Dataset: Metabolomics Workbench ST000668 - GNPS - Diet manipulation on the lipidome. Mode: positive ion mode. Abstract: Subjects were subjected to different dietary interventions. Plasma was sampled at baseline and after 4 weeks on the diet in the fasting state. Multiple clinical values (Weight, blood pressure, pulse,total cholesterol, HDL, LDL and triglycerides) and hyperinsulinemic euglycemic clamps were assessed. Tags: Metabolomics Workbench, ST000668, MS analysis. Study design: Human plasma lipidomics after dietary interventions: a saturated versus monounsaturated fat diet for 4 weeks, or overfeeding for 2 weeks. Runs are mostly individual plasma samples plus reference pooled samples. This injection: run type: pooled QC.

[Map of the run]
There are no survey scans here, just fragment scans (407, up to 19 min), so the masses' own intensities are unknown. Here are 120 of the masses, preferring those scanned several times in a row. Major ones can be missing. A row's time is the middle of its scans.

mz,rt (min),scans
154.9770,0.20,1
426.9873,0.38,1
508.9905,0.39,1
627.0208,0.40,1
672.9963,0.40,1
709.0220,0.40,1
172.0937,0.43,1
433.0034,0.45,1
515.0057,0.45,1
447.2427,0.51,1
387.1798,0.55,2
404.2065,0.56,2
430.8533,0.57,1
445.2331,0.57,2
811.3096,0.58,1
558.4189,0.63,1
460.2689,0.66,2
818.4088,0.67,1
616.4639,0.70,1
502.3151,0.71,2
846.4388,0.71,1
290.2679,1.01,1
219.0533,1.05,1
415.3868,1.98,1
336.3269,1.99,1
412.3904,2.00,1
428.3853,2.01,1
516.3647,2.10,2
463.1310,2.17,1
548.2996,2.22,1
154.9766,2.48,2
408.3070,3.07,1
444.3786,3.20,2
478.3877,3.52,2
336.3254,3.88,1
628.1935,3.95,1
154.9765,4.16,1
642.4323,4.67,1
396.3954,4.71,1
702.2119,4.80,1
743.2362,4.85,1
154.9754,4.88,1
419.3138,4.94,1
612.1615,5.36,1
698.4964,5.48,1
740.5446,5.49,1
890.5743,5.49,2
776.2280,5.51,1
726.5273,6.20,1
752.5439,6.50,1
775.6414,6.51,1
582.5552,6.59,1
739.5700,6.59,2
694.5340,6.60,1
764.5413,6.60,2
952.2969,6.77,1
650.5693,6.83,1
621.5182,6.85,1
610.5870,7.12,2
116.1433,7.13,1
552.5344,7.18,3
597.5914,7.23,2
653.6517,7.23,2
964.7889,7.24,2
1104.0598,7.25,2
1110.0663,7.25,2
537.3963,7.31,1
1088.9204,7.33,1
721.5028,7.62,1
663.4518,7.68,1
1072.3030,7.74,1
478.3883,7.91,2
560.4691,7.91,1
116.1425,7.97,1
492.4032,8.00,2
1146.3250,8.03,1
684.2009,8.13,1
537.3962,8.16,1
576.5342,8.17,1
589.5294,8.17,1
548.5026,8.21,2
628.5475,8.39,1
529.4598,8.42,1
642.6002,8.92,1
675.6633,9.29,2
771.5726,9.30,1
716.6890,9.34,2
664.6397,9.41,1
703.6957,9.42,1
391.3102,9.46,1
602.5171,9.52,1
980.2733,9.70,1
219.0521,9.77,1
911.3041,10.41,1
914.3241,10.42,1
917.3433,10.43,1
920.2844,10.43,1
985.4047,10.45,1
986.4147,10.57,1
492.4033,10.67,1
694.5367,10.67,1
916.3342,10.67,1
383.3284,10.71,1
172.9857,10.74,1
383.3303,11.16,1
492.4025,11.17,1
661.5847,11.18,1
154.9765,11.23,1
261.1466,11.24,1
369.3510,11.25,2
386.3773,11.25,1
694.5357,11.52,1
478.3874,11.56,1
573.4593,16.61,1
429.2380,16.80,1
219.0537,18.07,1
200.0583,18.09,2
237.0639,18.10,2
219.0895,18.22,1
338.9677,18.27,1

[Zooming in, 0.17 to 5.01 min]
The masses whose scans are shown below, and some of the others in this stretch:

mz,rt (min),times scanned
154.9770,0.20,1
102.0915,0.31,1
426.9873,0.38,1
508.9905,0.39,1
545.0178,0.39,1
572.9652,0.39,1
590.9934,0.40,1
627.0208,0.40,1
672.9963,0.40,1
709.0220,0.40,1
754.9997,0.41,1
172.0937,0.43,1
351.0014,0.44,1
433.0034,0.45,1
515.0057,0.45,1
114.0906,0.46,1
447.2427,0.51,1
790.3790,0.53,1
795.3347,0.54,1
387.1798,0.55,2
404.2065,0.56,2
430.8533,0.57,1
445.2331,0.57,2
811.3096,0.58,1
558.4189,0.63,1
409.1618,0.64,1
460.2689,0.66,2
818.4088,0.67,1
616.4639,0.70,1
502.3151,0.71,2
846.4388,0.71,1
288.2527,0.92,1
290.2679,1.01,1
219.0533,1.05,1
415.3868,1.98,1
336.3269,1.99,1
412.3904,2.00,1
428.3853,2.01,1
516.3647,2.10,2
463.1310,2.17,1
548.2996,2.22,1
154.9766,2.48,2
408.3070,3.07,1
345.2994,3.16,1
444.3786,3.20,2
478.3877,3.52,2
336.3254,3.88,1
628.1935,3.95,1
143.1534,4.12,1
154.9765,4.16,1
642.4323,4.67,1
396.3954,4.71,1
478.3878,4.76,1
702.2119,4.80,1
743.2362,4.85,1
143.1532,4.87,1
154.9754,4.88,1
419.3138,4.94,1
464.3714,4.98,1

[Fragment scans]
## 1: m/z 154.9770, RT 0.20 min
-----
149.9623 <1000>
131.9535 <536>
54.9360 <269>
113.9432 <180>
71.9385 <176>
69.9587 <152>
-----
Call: Likely inorganic or metal-containing ion.

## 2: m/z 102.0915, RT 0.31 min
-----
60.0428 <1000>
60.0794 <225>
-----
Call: Best ion formula, uncertain: C5H12NO+. Much of the strong signal is not assigned to this ion.

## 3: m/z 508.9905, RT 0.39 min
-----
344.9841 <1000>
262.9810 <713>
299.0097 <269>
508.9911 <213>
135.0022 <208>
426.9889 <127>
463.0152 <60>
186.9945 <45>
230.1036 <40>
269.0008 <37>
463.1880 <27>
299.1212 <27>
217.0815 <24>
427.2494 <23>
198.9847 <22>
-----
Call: Likely inorganic or metal-containing ion.

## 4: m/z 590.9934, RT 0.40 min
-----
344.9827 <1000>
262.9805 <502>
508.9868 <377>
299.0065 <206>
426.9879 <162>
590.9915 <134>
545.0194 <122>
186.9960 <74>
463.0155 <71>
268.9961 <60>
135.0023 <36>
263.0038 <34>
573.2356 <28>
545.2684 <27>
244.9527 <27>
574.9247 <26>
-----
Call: Likely inorganic or metal-containing ion.

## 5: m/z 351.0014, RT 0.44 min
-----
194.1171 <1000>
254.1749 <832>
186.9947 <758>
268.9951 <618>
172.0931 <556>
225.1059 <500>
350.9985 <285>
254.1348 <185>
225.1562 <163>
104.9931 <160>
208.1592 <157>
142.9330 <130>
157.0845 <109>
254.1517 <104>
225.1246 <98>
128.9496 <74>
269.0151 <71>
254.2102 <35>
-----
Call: Probably not a sample metabolite as such: salt cluster ion, C8H12O8Na5+. This scan alone may not settle the call.

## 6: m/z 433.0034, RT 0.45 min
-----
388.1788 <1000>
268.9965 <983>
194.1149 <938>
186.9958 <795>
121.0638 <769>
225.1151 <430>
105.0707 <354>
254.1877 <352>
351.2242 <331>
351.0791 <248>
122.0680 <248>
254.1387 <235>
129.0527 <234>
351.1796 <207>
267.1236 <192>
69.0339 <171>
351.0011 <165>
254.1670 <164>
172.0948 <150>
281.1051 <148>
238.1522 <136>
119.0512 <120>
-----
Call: Probably not a sample metabolite as such: salt cluster ion, C10H15O10Na6+. This scan alone may not settle the call.

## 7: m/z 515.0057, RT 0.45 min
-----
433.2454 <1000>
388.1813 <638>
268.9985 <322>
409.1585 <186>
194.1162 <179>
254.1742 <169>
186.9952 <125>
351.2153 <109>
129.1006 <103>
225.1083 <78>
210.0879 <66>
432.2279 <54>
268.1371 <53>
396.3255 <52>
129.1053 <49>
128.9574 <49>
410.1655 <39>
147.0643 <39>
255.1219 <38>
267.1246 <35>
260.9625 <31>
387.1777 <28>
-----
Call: Likely inorganic or metal-containing ion. This scan alone may not settle the call.

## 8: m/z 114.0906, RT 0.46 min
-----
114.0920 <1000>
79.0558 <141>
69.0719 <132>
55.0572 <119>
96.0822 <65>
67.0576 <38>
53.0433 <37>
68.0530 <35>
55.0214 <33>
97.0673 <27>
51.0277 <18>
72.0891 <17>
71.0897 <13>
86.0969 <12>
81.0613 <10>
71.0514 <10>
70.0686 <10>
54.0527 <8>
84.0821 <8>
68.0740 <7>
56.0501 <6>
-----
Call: Best ion formula, uncertain: C6H12NO+. The call may need more than this one scan.

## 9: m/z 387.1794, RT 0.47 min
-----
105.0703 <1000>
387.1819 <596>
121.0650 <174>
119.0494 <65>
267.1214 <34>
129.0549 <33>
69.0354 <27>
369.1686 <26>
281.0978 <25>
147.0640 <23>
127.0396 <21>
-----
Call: [M+H]+ of C22H26O6; best candidate, uncertain: Cc1ccc(C2OC3COC(c4ccc(C)cc4)OC3C(C(O)CO)O2)cc1.
Candidates for C22H26O6 [M+H]+, with the chance of each: Cc1ccc(C2OC3COC(c4ccc(C)cc4)OC3C(C(O)CO)O2)cc1 0.61 | Cc1ccc(COC2OC3COC(c4ccc(C)cc4)OC3C(O)C2O)cc1 0.05 | other 0.34
Peak assignments: 105.0703 C8H9+ | 119.0494 C8H7O+ | 121.0650 C8H9O+ | 387.1819 C22H27O6+ precursor

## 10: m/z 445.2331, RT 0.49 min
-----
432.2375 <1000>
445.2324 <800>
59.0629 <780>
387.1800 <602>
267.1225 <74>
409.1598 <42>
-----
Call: Best ion formula, uncertain: C24H33N2O6+. This ion alone may not settle the call. Much of the strong signal is not assigned to this ion.

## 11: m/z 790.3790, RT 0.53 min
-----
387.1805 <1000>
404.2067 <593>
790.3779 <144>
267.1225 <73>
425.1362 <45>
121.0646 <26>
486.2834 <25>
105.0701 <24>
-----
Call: Elutes with scan 9, and together they fit one molecule, C22H26O6, as [M+H]+ there and [2M+NH4]+ here. [2M+NH4]+ of C22H26O6; best candidate, uncertain: Cc1ccc(C2OC3COC(c4ccc(C)cc4)OC3C(C(O)CO)O2)cc1. This ion alone may not settle the call.
Peak assignments: 267.1225 C14H19O5+ | 387.1805 C22H27O6+ | 404.2067 C22H30NO6+ | 790.3779 C44H56NO12+ precursor

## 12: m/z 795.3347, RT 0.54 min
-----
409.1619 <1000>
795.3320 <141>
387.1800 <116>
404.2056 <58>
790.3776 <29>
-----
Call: Appears at about the same time as scan 9, and the two masses fit one molecule, C22H26O6, as [M+H]+ there and [2M+Na]+ here. The ion is then C44H52NaO12+.
Peak assignments: 387.1800 C22H27O6+ | 409.1619 C22H26NaO6+ | 795.3320 C44H52NaO12+ precursor

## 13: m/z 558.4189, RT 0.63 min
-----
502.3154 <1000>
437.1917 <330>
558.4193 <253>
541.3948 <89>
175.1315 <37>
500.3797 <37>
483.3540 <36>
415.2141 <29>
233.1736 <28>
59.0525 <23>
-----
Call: Best ion formula, uncertain: C27H60NO10+. Much of the strong signal is not assigned to this ion.

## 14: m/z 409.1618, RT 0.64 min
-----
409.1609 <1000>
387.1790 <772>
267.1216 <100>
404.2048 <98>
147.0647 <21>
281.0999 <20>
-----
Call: Best ion formula, uncertain: C22H26NaO6+. This ion alone may not settle the call.

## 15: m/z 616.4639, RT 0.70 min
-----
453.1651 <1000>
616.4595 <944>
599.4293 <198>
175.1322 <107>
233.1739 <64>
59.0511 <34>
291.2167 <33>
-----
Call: Best ion formula, uncertain: C30H66NO11+.

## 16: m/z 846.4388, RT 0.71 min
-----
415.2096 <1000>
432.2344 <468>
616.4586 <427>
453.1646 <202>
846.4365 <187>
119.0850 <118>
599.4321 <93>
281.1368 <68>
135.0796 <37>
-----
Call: Best ion formula, uncertain: C48H64NO12+. This ion alone may not settle the call.

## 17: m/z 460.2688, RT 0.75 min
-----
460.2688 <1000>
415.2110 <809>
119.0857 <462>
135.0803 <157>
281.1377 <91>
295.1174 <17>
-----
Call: Best ion formula, uncertain: C26H38NO6+.
Peak assignments: 119.0857 C9H11+ | 135.0803 C9H11O+ | 281.1377 C15H21O5+ | 415.2110 C24H31O6+ | 460.2688 C26H38NO6+ precursor

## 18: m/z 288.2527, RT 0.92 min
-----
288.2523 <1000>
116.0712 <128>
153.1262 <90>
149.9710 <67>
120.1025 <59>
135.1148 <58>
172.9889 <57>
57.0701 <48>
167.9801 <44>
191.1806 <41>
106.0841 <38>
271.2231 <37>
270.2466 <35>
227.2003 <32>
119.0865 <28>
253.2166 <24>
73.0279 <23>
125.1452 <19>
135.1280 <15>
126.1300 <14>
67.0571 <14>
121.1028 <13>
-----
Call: Tentatively Lauryl diethanolamide, CCCCCCCCCCCC(=O)N(CCO)CCO or a related isomer (C16H33NO3, [M+H]+).

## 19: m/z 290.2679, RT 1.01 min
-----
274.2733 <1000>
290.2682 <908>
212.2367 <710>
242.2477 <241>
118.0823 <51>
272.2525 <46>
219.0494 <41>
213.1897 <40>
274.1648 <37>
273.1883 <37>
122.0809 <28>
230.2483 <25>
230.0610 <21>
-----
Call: The ion is C16H36NO3+.

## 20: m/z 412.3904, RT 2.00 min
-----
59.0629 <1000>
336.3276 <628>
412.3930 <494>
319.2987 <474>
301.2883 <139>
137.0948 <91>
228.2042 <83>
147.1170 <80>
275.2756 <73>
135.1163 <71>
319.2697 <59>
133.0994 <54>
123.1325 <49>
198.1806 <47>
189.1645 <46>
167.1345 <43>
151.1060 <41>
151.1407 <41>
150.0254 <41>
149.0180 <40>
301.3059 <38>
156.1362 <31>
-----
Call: Fragments with one fitting formula: 147.1170 C11H15+, 135.1163 C10H15+.

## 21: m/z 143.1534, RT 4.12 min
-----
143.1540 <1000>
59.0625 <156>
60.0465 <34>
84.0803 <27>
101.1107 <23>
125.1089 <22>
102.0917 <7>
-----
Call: Losses from the precursor: C3H9N to 84.0803. Fragments with one fitting formula: 84.0803 C5H10N+.

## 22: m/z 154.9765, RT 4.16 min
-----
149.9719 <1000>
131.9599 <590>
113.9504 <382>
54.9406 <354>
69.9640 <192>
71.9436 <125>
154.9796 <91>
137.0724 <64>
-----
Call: Likely inorganic or metal-containing ion.

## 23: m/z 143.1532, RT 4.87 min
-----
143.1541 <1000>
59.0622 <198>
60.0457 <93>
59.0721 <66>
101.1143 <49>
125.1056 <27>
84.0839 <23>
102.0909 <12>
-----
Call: Best ion formula, uncertain: C8H19N2+.

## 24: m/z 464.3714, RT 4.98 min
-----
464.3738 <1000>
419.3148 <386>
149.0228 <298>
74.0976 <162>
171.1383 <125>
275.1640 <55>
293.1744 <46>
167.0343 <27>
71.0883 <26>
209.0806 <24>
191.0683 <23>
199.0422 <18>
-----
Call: Best ion formula, uncertain: C28H50NO4+. This scan alone may not settle the call.
Peak assignments: 149.0228 C8H5O3+ | 167.0343 C8H7O4+ | 171.1383 C10H19O2+ | 209.0806 C11H13O4+ | 293.1744 C17H25O4+ | 419.3148 C26H43O4+ | 464.3738 C28H50NO4+ precursor

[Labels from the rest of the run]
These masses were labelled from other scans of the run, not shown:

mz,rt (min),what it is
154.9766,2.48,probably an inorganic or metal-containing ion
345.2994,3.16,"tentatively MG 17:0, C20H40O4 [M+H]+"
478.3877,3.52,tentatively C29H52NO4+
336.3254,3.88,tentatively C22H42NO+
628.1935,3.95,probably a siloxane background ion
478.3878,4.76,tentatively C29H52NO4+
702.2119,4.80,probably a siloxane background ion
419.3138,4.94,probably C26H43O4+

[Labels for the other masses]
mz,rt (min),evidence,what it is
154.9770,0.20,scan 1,probably an inorganic or metal-containing ion
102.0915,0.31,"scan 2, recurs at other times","tentatively C5H12NO+ (the spectrum may be mixed) (perhaps background, or a peak's tail)"
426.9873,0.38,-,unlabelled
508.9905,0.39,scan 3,probably an inorganic or metal-containing ion
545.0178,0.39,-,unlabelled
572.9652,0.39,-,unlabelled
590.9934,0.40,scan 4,probably an inorganic or metal-containing ion
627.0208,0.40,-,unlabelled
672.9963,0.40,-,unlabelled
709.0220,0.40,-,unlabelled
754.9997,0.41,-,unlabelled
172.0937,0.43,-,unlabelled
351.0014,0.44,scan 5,probably a salt cluster ion
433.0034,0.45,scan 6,probably a salt cluster ion
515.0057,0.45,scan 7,probably an inorganic or metal-containing ion
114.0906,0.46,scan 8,tentatively C6H12NO+
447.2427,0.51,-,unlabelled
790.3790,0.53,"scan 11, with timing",probably [2M+NH4]+ of the molecule that gives 387.1798 (C22H26O6)
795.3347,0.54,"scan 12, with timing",probably [2M+Na]+ of the molecule that gives 387.1798 (C22H26O6)
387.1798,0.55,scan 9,"tentatively Cc1ccc(C2OC3COC(c4ccc(C)cc4)OC3C(C(O)CO)O2)cc1, C22H26O6 [M+H]+"
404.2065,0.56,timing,probably [M+NH4]+ of the molecule that gives 387.1798 (C22H26O6)
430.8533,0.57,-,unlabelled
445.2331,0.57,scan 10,tentatively C24H33N2O6+ (the spectrum may be mixed)
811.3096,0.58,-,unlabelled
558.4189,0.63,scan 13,tentatively C27H60NO10+ (the spectrum may be mixed)
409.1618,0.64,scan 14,tentatively C22H26NaO6+
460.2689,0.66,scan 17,tentatively C26H38NO6+
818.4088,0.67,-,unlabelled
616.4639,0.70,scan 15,tentatively C30H66NO11+
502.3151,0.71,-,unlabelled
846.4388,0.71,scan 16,tentatively C48H64NO12+
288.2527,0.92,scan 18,"tentatively Lauryl diethanolamide or an isomer, C16H33NO3 [M+H]+, usually a lab contaminant"
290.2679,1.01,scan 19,probably C16H36NO3+
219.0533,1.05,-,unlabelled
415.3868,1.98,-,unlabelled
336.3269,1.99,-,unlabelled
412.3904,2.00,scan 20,unlabelled
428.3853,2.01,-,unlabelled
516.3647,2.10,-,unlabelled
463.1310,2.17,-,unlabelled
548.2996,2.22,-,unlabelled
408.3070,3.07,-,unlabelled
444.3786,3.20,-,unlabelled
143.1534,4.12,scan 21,unlabelled
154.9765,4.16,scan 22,probably an inorganic or metal-containing ion
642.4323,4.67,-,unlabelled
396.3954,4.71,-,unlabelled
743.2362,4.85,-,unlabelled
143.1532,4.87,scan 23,tentatively C8H19N2+
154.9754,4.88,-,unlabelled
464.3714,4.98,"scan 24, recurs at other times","tentatively C28H50NO4+ (perhaps background, or a peak's tail)"

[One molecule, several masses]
- At 0.55 min, 4 masses probably come from one molecule, tentatively Cc1ccc(C2OC3COC(c4ccc(C)cc4)OC3C(C(O)CO)O2)cc1 (C22H26O6): 387.1798 [M+H]+, 404.2065 [M+NH4]+, 795.3347 [2M+Na]+ and 790.3790 [2M+NH4]+.